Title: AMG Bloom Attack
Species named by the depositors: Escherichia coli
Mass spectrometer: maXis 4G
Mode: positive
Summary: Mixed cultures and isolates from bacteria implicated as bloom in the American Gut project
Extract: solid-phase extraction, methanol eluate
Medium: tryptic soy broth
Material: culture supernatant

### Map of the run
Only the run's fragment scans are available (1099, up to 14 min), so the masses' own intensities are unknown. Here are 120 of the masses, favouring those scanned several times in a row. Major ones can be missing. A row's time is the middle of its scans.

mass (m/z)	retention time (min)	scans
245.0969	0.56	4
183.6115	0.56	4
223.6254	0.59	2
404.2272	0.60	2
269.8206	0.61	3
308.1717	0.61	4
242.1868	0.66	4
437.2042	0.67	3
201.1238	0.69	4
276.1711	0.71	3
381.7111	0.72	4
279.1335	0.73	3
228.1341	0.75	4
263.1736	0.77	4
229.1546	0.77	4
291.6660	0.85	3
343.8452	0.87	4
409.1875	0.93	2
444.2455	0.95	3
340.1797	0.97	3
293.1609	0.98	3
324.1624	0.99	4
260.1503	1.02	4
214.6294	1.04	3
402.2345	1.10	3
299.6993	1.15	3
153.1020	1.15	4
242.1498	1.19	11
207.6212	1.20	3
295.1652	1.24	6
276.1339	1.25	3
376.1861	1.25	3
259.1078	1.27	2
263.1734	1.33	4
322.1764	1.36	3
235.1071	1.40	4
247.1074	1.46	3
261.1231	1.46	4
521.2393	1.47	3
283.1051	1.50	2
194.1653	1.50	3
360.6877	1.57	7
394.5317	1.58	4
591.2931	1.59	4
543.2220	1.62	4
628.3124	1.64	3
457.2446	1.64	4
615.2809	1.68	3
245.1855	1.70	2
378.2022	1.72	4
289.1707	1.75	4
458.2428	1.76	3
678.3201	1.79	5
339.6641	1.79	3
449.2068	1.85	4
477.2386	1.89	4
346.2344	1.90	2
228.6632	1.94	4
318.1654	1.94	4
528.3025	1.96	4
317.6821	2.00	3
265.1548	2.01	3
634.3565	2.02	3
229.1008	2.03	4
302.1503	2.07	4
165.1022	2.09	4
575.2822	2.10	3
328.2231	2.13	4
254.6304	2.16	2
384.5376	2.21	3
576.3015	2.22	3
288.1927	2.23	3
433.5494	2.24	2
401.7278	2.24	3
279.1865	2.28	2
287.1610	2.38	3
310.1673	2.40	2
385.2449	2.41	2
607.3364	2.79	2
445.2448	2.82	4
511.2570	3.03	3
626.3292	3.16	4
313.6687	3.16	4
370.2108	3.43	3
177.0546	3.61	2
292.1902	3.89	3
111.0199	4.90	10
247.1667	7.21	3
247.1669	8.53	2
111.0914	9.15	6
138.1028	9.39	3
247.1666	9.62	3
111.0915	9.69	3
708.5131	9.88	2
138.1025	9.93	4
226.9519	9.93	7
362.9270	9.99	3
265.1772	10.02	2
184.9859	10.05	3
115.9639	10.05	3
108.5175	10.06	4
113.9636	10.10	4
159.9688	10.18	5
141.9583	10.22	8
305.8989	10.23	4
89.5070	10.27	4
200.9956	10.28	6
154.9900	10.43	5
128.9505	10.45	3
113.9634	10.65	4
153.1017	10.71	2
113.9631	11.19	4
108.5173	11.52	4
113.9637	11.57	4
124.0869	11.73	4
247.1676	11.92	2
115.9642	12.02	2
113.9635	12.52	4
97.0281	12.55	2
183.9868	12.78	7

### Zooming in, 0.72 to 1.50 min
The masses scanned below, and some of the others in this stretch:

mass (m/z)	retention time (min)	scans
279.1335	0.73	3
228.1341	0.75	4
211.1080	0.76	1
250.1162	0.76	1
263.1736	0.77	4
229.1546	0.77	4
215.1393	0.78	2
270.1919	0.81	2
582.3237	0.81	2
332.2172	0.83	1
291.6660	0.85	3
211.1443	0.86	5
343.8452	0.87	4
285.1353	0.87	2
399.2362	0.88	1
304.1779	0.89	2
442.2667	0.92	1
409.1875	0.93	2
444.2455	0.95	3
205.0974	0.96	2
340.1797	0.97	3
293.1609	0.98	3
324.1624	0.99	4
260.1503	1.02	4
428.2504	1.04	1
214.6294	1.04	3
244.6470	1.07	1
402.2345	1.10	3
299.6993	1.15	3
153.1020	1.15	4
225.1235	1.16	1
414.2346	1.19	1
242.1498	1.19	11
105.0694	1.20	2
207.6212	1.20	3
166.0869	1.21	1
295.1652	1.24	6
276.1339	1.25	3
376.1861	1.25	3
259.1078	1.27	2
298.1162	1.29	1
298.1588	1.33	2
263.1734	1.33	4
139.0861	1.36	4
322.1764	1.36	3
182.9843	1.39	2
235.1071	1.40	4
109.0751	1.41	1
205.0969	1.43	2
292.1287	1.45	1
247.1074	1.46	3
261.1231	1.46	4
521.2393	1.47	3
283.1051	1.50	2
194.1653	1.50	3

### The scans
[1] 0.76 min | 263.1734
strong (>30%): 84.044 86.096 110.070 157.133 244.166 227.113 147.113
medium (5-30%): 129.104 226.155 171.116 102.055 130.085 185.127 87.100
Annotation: Tentative composition C15H23N2O2+. This scan alone may not settle the call.
Peak formulas, by exact mass:
- m/z 84.044 C4H6NO+
- m/z 86.096 C5H12N+
- m/z 102.055 C4H8NO2+
- m/z 130.085 C6H12NO2+
- m/z 147.113 C6H15N2O2+
- m/z 157.133 C8H17N2O+
- m/z 171.116 C13H15+ loss of C2H8N2O2
- m/z 185.127 C9H17N2O2+ loss of C6H6

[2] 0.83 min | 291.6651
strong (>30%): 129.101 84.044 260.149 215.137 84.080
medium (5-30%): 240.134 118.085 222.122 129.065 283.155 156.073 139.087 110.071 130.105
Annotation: Small ions: 84.080 C5H10N+. Often a marker: 84.080 (lysine or pipecolate immonium); isomers are possible.

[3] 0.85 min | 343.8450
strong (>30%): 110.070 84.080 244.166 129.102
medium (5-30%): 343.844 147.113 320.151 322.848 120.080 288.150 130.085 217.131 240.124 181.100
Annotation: Small ions: 84.080 C5H10N+. Often a marker: 84.080 (lysine or pipecolate immonium); isomers are possible.

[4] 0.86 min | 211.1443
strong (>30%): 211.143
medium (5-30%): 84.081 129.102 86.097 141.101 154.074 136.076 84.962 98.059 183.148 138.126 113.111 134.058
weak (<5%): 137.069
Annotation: Tentative composition C11H19N2O2+. Likely class: Carboxylic acids and derivatives.
Chance of each structure for C11H18N2O2 [M+H]+:
- 10% Cyclo(proline-leucine), CC(C)CC1NC(=O)C2CCCN2C1=O
- 90% other
Peak formulas, by exact mass:
- m/z 84.081 C5H10N+
- m/z 86.097 C5H12N+
- m/z 98.059 C5H8NO+
- m/z 129.102 C6H13N2O+ loss of C5H6O
- m/z 136.076 C8H10NO+ loss of C3H9NO
- m/z 138.126 C9H16N+ loss of C2H3NO2
- m/z 141.101 C7H13N2O+ loss of C4H6O
- m/z 183.148 C10H19N2O+ loss of CO
- m/z 211.143 C11H19N2O2+ precursor

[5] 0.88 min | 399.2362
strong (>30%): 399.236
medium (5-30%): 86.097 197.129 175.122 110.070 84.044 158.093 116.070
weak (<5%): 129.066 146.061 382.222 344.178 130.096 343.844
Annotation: [M+H]+ of C17H30N6O5; a weak lead is Pyroglutamylisoleucylarginine, CCC(C)C(NC(=O)C1CCC(=O)N1)C(=O)NC(CCCN=C(N)N)C(=O)O or something close to it.
Chance of each structure for C17H30N6O5 [M+H]+:
- 14% Pyroglutamylisoleucylarginine, CCC(C)C(NC(=O)C1CCC(=O)N1)C(=O)NC(CCCN=C(N)N)C(=O)O
- 10% CC(C)CC(NC(=O)C1CCC(=O)N1)C(=O)NC(CCCN=C(N)N)C(=O)O
- 76% other
Peak formulas, by exact mass:
- m/z 84.044 C4H6NO+
- m/z 86.097 C5H12N+
- m/z 110.070 C5H8N3+
- m/z 116.070 C5H10NO2+
- m/z 129.066 C5H9N2O2+
- m/z 130.096 C5H12N3O+
- m/z 158.093 C6H12N3O2+
- m/z 175.122 C11H15N2+
- m/z 197.129 C10H17N2O2+
- m/z 399.236 C17H31N6O5+ precursor

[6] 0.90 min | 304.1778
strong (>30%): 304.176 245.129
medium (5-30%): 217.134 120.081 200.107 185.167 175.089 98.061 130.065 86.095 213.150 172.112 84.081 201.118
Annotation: Tentative composition C15H22N5O2+.
Chance of each structure for C15H21N5O2 [M+H]+:
- 48% N=C(N)NCCCC1NC(=O)C(Cc2ccccc2)NC1=O
- 52% other
Peak formulas, by exact mass:
- m/z 84.081 C5H10N+
- m/z 86.095 C5H12N+
- m/z 98.061 C5H8NO+
- m/z 120.081 C8H10N+
- m/z 130.065 C9H8N+
- m/z 172.112 C12H14N+
- m/z 200.107 C13H14NO+
- m/z 217.134 C13H17N2O+ loss of C2H5N3O
- m/z 245.129 C14H17N2O2+ loss of CH5N3
- m/z 304.176 C15H22N5O2+ precursor

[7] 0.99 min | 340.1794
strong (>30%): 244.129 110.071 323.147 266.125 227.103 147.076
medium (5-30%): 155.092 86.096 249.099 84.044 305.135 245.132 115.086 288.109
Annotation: [M+H]+ of C18H21N5O2; a weak lead is Alogliptin, Cn1c(=O)cc(N2CCCC(N)C2)n(Cc2ccccc2C#N)c1=O or something close to it. This scan alone may not settle the call.
Chance of each structure for C18H21N5O2 [M+H]+:
- 38% Alogliptin, Cn1c(=O)cc(N2CCCC(N)C2)n(Cc2ccccc2C#N)c1=O
- 62% other
Peak formulas, by exact mass:
- m/z 84.044 C4H6NO+
- m/z 86.096 C5H12N+
- m/z 110.071 C5H8N3+
- m/z 115.086 C5H11N2O+
- m/z 155.092 C6H11N4O+
- m/z 323.147 C18H19N4O2+ loss of NH3

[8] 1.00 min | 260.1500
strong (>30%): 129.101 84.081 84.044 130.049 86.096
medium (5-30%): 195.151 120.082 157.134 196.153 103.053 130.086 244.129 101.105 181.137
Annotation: [M+H]+ of C13H17N5O; a weak lead is 1,N6-Hydroxy-epoxyoctenal-adenine, CCCCCC(O)c1cnc2c3[nH]cnc3ncn12 or something close to it. The call may need more than this one scan.
Chance of each structure for C13H17N5O [M+H]+:
- 44% 1,N6-Hydroxy-epoxyoctenal-adenine, CCCCCC(O)c1cnc2c3[nH]cnc3ncn12
- 56% other
Peak formulas, by exact mass:
- m/z 84.044 C4H6NO+
- m/z 84.081 C5H10N+
- m/z 86.096 C5H12N+
- m/z 103.053 C8H7+
- m/z 129.101 C6H13N2O+

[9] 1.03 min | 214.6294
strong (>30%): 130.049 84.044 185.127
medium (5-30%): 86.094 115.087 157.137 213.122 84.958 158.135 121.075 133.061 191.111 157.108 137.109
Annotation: Unknown.

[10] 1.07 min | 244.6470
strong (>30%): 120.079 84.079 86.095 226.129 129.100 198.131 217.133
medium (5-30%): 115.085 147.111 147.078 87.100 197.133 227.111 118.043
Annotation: Unknown.

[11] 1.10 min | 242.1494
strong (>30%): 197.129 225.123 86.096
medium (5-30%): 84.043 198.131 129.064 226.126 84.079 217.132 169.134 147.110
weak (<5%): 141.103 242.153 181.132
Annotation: [M+H]+ of C11H19N3O3; a weak lead is CC(C)CC1NC(=O)C(CCC(N)=O)NC1=O or something close to it. Likely class: Carboxylic acids and derivatives.
Peak formulas, by exact mass:
- m/z 84.043 C4H6NO+
- m/z 84.079 C5H10N+
- m/z 86.096 C5H12N+
- m/z 129.064 C5H9N2O2+
- m/z 141.103 C7H13N2O+
- m/z 169.134 C9H17N2O+ loss of C2H3NO2
- m/z 181.132 C10H17N2O+ loss of CH3NO2
- m/z 197.129 C10H17N2O2+ loss of CH3NO
- m/z 225.123 C11H17N2O3+ loss of NH3

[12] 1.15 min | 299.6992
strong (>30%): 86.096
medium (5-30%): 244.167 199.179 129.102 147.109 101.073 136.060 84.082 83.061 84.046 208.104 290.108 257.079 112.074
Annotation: Small ions: 86.096 C5H12N+, 84.082 C5H10N+, 84.046 C4H6NO+, 83.061 C4H7N2+. Often a marker: 86.096 (leucine or isoleucine immonium); isomers are possible.

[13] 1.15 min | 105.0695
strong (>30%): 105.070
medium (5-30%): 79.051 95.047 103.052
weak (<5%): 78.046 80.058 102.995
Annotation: Composition C8H9+; not identified further. This scan alone may not settle the call.

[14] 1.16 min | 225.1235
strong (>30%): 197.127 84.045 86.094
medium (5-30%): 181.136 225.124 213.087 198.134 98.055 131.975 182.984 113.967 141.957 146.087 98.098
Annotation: Elutes with scan 11, and together they fit one molecule, C11H19N3O3, as [M+H]+ there and [M+H-NH3]+ here. The ion is then C11H17N2O3+.

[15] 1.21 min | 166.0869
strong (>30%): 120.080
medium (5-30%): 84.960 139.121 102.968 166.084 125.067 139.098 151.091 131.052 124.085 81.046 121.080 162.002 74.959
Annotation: C9H12NO2+; most likely C9H11NO2 as [M+H]+. No structure assigned.

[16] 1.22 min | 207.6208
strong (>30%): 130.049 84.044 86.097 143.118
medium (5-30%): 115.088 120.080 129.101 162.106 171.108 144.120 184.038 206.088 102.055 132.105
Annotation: No confident match or formula.

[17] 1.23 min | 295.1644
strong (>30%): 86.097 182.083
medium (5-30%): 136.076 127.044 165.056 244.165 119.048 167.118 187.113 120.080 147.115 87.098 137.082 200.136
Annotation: [M+H]+ of C15H22N2O4; a weak lead is H-Leu-Tyr-OH, CC(C)CC(N)C(=O)NC(Cc1ccc(O)cc1)C(=O)O or something close to it.
Chance of each structure for C15H22N2O4 [M+H]+:
- 43% H-Leu-Tyr-OH, CC(C)CC(N)C(=O)NC(Cc1ccc(O)cc1)C(=O)O
- 21% Ile-Tyr, CCC(C)C(N)C(=O)NC(Cc1ccc(O)cc1)C(=O)O
- 36% other
Peak formulas, by exact mass:
- m/z 86.097 C5H12N+
- m/z 119.048 C8H7O+
- m/z 120.080 C8H10N+
- m/z 136.076 C8H10NO+
- m/z 147.115 C11H15+
- m/z 167.118 C9H15N2O+
- m/z 187.113 C13H15O+

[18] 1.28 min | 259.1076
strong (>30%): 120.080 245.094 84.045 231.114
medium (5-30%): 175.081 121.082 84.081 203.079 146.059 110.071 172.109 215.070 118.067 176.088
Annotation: C14H15N2O3+; most likely C14H14N2O3 as [M+H]+. No structure assigned. This scan alone may not settle the call.
Peak formulas, by exact mass:
- m/z 84.045 C4H6NO+
- m/z 84.081 C5H10N+
- m/z 120.080 C8H10N+
- m/z 146.059 C9H8NO+
- m/z 215.070 C13H11O3+ loss of CH4N2
- m/z 231.114 C13H15N2O2+ loss of CO

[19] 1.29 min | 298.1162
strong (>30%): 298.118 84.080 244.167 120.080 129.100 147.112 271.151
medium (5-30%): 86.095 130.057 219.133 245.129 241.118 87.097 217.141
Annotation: Composition C14H17N3NaO3+; not identified further. Another ion of the same compound would help confirm this.

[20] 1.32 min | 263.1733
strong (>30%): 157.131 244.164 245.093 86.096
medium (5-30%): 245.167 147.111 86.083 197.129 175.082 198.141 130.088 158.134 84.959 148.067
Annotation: Small ions: 147.111 C6H15N2O2+, 86.096 C5H12N+. Often a marker: 86.096 (leucine or isoleucine immonium); isomers are possible.

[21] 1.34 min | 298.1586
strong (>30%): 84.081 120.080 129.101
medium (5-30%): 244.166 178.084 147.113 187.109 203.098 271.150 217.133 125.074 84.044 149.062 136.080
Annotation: Ranked ion formulas (unconfirmed): C14H24N3O2S+, score 0.11. Small ions: 84.081 C5H10N+. Often a marker: 84.081 (lysine or pipecolate immonium); isomers are possible.

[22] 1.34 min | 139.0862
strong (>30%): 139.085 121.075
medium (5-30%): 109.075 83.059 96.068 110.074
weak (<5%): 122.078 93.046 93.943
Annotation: C7H11N2O+; most likely C7H10N2O as [M+H]+. No structure assigned.
Chance of each structure for C7H10N2O [M+H]+:
- 23% 2-(3-methylpyrazin-2-yl)ethanol, Cc1nccnc1CCO
- 21% 2-(6-methylpyrazin-2-yl)ethanol, Cc1cncc(CCO)n1
- 5% 2-(5-methylpyrazin-2-yl)ethanol, Cc1cnc(CCO)cn1
- 3% 3-(2-methyl-1H-imidazol-5-yl)prop-2-en-1-ol, Cc1ncc(C=CCO)[nH]1
- 48% other
Peak formulas, by exact mass:
- m/z 83.059 C4H7N2+ loss of C3H4O
- m/z 93.046 C5H5N2+ loss of C2H6O
- m/z 109.075 C6H9N2+ loss of CH2O
- m/z 121.075 C7H9N2+ loss of H2O
- m/z 139.085 C7H11N2O+ precursor

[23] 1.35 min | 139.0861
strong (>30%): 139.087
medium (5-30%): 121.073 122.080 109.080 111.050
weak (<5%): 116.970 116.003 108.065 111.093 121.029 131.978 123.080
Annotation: Composition C7H11N2O+; not identified further. This scan alone may not settle the call.

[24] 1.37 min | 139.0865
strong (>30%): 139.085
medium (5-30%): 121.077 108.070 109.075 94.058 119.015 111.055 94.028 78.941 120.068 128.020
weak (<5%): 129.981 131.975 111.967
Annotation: C7H11N2O+; most likely C7H10N2O as [M+H]+. No structure assigned.
Chance of each structure for C7H10N2O [M+H]+:
- 13% 2-(1-ethenylimidazol-4-yl)ethanol, C=Cn1cnc(CCO)c1
- 7% 2-(5-amino-3-pyridinyl)ethanol, Nc1cncc(CCO)c1
- 6% 2-(6-methylpyrazin-2-yl)ethanol, Cc1cncc(CCO)n1
- 6% 2-(2-methylpyrimidin-5-yl)ethanol, Cc1ncc(CCO)cn1
- 68% other
Peak formulas, by exact mass:
- m/z 94.028 C5H4NO+ loss of C2H7N
- m/z 109.075 C6H9N2+ loss of CH2O
- m/z 111.055 C5H7N2O+ loss of C2H4
- m/z 121.077 C7H9N2+ loss of H2O
- m/z 139.085 C7H11N2O+ precursor

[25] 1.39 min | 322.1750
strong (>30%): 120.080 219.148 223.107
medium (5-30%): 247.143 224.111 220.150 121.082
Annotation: [M+H]+ of C16H23N3O4; probably Val-Phe-Gly, CC(C)C(N)C(=O)NC(Cc1ccccc1)C(=O)NCC(=O)O or a near isomer. Likely class: Polypeptides.
Peak formulas, by exact mass:
- m/z 120.080 C8H10N+
- m/z 219.148 C13H19N2O+
- m/z 223.107 C11H15N2O3+ loss of C5H9NO
- m/z 247.143 C14H19N2O2+ loss of C2H5NO2

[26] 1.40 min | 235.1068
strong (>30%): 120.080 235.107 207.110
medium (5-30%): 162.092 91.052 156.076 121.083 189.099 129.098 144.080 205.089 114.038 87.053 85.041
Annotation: C12H15N2O3+; most likely C12H14N2O3 as [M+H]+. No structure assigned. This scan alone may not settle the call.
Chance of each structure for C12H14N2O3 [M+H]+:
- 12% CYCLO(-PHE-SER), O=C1NC(Cc2ccccc2)C(=O)NC1CO
- 88% other
Peak formulas, by exact mass:
- m/z 85.041 C3H5N2O+
- m/z 87.053 C3H7N2O+
- m/z 120.080 C8H10N+
- m/z 144.080 C10H10N+ loss of C2H5NO3
- m/z 162.092 C10H12NO+ loss of C2H3NO2
- m/z 235.107 C12H15N2O3+ precursor

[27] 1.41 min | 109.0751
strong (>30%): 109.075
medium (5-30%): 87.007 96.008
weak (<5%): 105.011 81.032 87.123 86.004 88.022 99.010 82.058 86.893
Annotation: Tentative composition C6H9N2+. This scan alone may not settle the call.

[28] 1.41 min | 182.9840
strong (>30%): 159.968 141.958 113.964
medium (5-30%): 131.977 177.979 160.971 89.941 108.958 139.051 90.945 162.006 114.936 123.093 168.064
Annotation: Likely inorganic or metal-containing ion. This scan alone may not settle the call.

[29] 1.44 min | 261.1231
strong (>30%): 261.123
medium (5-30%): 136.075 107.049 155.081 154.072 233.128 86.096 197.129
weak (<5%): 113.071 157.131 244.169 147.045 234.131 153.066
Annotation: Formula C14H16N2O3, ion [M+H]+. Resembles cyclo(tyrosyl-prolyl) (c1cc(O)ccc1CC1N=C(O)C2CCCN2C1=O) but not peak for peak; possibly an isomer. Class: Organic acids and derivatives / Carboxylic acids and derivatives.
Peak formulas, by exact mass:
- m/z 107.049 C7H7O+
- m/z 113.071 C5H9N2O+
- m/z 136.075 C8H10NO+
- m/z 147.045 C9H7O2+
- m/z 153.066 C7H9N2O2+
- m/z 155.081 C7H11N2O2+
- m/z 233.128 C13H17N2O2+ loss of CO
- m/z 261.123 C14H17N2O3+ precursor

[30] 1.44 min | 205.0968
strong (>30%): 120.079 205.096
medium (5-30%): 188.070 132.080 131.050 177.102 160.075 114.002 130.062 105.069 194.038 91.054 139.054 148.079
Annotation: Composition C11H13N2O2+; not identified further.
Peak formulas, by exact mass:
- m/z 91.054 C7H7+
- m/z 105.069 C8H9+
- m/z 120.079 C8H10N+ loss of C3H3NO2
- m/z 131.050 C9H7O+ loss of C2H6N2O
- m/z 132.080 C9H10N+ loss of C2H3NO2
- m/z 160.075 C10H10NO+ loss of CH3NO
- m/z 177.102 C10H13N2O+ loss of CO
- m/z 188.070 C11H10NO2+ loss of NH3
- m/z 205.096 C11H13N2O2+ precursor

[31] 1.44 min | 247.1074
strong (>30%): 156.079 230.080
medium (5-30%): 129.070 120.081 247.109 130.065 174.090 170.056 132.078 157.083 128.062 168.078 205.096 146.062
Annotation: C13H15N2O3+; most likely C13H14N2O3 as [M+H]+. No structure assigned.
Chance of each structure for C13H14N2O3 [M+H]+:
- 50% O=C(O)C1Cc2c([nH]c3ccccc23)C(CO)N1
- 4% O=C(O)C1Cc2c([nH]c3ccccc23)CN1CO
- 3% N-Acetyltryptophan, CC(=O)NC(Cc1c[nH]c2ccccc12)C(=O)O
- 43% other
Peak formulas, by exact mass:
- m/z 120.081 C8H10N+
- m/z 129.070 C10H9+
- m/z 130.065 C9H8N+
- m/z 156.079 C11H10N+ loss of C2H5NO3
- m/z 174.090 C11H12NO+ loss of C2H3NO2
- m/z 205.096 C11H13N2O2+ loss of C2H2O
- m/z 230.080 C13H12NO3+ loss of NH3
- m/z 247.109 C13H15N2O3+ precursor

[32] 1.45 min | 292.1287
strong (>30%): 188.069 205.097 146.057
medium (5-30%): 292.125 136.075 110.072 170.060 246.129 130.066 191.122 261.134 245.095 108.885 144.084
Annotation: [M+H]+ of C14H17N3O4; probably NC(CO)C(=O)NC(Cc1c[nH]c2ccccc12)C(=O)O or a near isomer. Likely class: Carboxylic acids and derivatives.
Peak formulas, by exact mass:
- m/z 130.066 C9H8N+
- m/z 136.075 C8H10NO+
- m/z 146.057 C4H8N3O3+
- m/z 170.060 C11H8NO+
- m/z 188.069 C11H10NO2+
- m/z 205.097 C11H13N2O2+ loss of C3H5NO2
- m/z 292.125 C14H18N3O4+ precursor

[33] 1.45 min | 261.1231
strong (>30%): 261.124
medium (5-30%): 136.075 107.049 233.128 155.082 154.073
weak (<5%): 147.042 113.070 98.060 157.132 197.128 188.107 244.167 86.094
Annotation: Level 3: C14H16N2O3 | [M+H]+ | cyclo(tyrosyl-prolyl) or isomer | O=C1C(Cc2ccc(O)cc2)N=C(O)C2CCCN12. (Organic acids and derivatives > Carboxylic acids and derivatives).
Peak formulas, by exact mass:
- m/z 98.060 C5H8NO+
- m/z 107.049 C7H7O+
- m/z 113.070 C5H9N2O+
- m/z 136.075 C8H10NO+
- m/z 147.042 C9H7O2+
- m/z 155.082 C7H11N2O2+
- m/z 188.107 C12H14NO+ loss of C2H3NO2
- m/z 233.128 C13H17N2O2+ loss of CO
- m/z 261.124 C14H17N2O3+ precursor

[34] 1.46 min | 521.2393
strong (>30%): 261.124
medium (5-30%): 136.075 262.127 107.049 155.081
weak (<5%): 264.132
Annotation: Elutes with scan 29, and together they fit one molecule, C14H16N2O3, as [M+H]+ there and [2M+H]+ here. So this ion is probably C28H33N4O6+.
Peak formulas, by exact mass:
- m/z 107.049 C7H7O+
- m/z 136.075 C8H10NO+
- m/z 155.081 C7H11N2O2+
- m/z 261.124 C14H17N2O3+
- m/z 264.132 C13H18N3O3+

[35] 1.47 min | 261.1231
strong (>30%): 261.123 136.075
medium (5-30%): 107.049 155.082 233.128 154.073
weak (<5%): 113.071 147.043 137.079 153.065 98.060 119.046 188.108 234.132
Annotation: Tentative: cyclo(tyrosyl-prolyl) (C14H16N2O3, [M+H]+), O=C1C(Cc2ccc(O)cc2)N=C(O)C2CCCN12, or a close isomer.
Peak formulas, by exact mass:
- m/z 98.060 C5H8NO+
- m/z 107.049 C7H7O+
- m/z 113.071 C5H9N2O+
- m/z 119.046 C3H7N2O3+
- m/z 136.075 C8H10NO+
- m/z 147.043 C9H7O2+
- m/z 153.065 C7H9N2O2+
- m/z 155.082 C7H11N2O2+
- m/z 188.108 C12H14NO+ loss of C2H3NO2
- m/z 233.128 C13H17N2O2+ loss of CO
- m/z 261.123 C14H17N2O3+ precursor

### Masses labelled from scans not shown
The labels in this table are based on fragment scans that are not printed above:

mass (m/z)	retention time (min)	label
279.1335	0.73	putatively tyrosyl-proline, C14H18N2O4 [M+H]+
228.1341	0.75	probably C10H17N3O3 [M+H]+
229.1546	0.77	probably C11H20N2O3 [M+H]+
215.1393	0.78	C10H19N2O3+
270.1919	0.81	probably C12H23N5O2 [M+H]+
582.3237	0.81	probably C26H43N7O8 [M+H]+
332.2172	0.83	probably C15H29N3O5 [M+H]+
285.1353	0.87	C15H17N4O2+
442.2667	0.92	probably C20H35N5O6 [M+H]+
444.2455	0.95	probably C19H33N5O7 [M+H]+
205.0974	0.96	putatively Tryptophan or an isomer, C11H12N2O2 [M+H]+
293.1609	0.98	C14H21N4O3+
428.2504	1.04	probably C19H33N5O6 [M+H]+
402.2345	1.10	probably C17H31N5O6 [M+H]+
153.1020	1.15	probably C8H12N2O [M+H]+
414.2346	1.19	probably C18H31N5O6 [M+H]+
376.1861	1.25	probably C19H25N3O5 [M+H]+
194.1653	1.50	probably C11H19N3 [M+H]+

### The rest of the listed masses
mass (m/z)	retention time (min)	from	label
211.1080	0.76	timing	probably [M+H-NH3]+ of the molecule that gives 228.1341 (C10H17N3O3)
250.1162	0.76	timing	probably [M+Na]+ of the molecule that gives 228.1341 (C10H17N3O3)
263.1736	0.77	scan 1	tentatively C15H23N2O2+
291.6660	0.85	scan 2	unknown
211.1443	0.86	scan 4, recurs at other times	tentatively C11H19N2O2+ (perhaps background, or a peak's tail)
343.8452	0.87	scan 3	unknown
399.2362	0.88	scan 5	tentatively Pyroglutamylisoleucylarginine or an isomer, C17H30N6O5 [M+H]+
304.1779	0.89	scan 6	tentatively C15H22N5O2+
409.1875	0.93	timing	probably [2M+H]+ of the molecule that gives 205.0974 (putatively Tryptophan or an isomer)
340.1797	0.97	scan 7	tentatively Alogliptin or an isomer, C18H21N5O2 [M+H]+
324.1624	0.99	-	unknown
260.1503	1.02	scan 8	tentatively 1,N6-Hydroxy-epoxyoctenal-adenine or an isomer, C13H17N5O [M+H]+
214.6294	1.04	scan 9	unknown
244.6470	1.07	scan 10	unknown
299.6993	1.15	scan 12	unknown
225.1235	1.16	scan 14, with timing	probably [M+H-NH3]+ of the molecule that gives 242.1498 (tentatively CC(C)CC1NC(=O)C(CCC(N)=O)NC1=O or an isomer)
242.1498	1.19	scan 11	tentatively CC(C)CC1NC(=O)C(CCC(N)=O)NC1=O or an isomer, C11H19N3O3 [M+H]+
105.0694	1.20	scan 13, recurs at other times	probably C8H9+ (perhaps background, or a peak's tail)
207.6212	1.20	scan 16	unknown
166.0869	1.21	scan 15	probably C9H11NO2 [M+H]+
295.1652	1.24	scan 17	tentatively H-Leu-Tyr-OH or an isomer, C15H22N2O4 [M+H]+
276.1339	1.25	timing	probably [M+NH4]+ of the molecule that gives 259.1078 (C14H14N2O3)
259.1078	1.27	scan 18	probably C14H14N2O3 [M+H]+
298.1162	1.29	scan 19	probably C14H17N3NaO3+
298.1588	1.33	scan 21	unknown
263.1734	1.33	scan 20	unknown
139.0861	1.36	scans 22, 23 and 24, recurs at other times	probably C7H10N2O [M+H]+ (perhaps background, or a peak's tail)
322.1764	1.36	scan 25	likely Val-Phe-Gly or an isomer, C16H23N3O4 [M+H]+
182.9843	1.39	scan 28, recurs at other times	probably an inorganic or metal-containing ion (perhaps background, or a peak's tail)
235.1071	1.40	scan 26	probably C12H14N2O3 [M+H]+
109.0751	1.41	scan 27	tentatively C6H9N2+
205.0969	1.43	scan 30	C11H13N2O2+
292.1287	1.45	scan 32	likely NC(CO)C(=O)NC(Cc1c[nH]c2ccccc12)C(=O)O or an isomer, C14H17N3O4 [M+H]+
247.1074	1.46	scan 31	probably C13H14N2O3 [M+H]+
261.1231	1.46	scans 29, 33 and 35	tentatively cyclo(tyrosyl-prolyl) or an isomer, C14H16N2O3 [M+H]+
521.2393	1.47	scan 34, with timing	probably [2M+H]+ of the molecule that gives 261.1231 (tentatively cyclo(tyrosyl-prolyl) or an isomer)
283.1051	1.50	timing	probably [M+Na]+ of the molecule that gives 261.1231 (tentatively cyclo(tyrosyl-prolyl) or an isomer)

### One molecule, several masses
- At 0.75 min, 3 masses probably come from one molecule, C10H17N3O3: 228.1341 [M+H]+, 250.1162 [M+Na]+ and 211.1080 [M+H-NH3]+.
- At 0.96 min, 2 masses probably come from one molecule, putatively Tryptophan or an isomer (C11H12N2O2): 205.0974 [M+H]+ and 409.1875 [2M+H]+.
- At 1.19 min, 2 masses probably come from one molecule, tentatively CC(C)CC1NC(=O)C(CCC(N)=O)NC1=O or an isomer (C11H19N3O3): 242.1498 [M+H]+ and 225.1235 [M+H-NH3]+.
- At 1.27 min, 2 masses probably come from one molecule, C14H14N2O3: 259.1078 [M+H]+ and 276.1339 [M+NH4]+.
- At 1.46 min, 3 masses probably come from one molecule, tentatively cyclo(tyrosyl-prolyl) or an isomer (C14H16N2O3): 261.1231 [M+H]+, 283.1051 [M+Na]+ and 521.2393 [2M+H]+.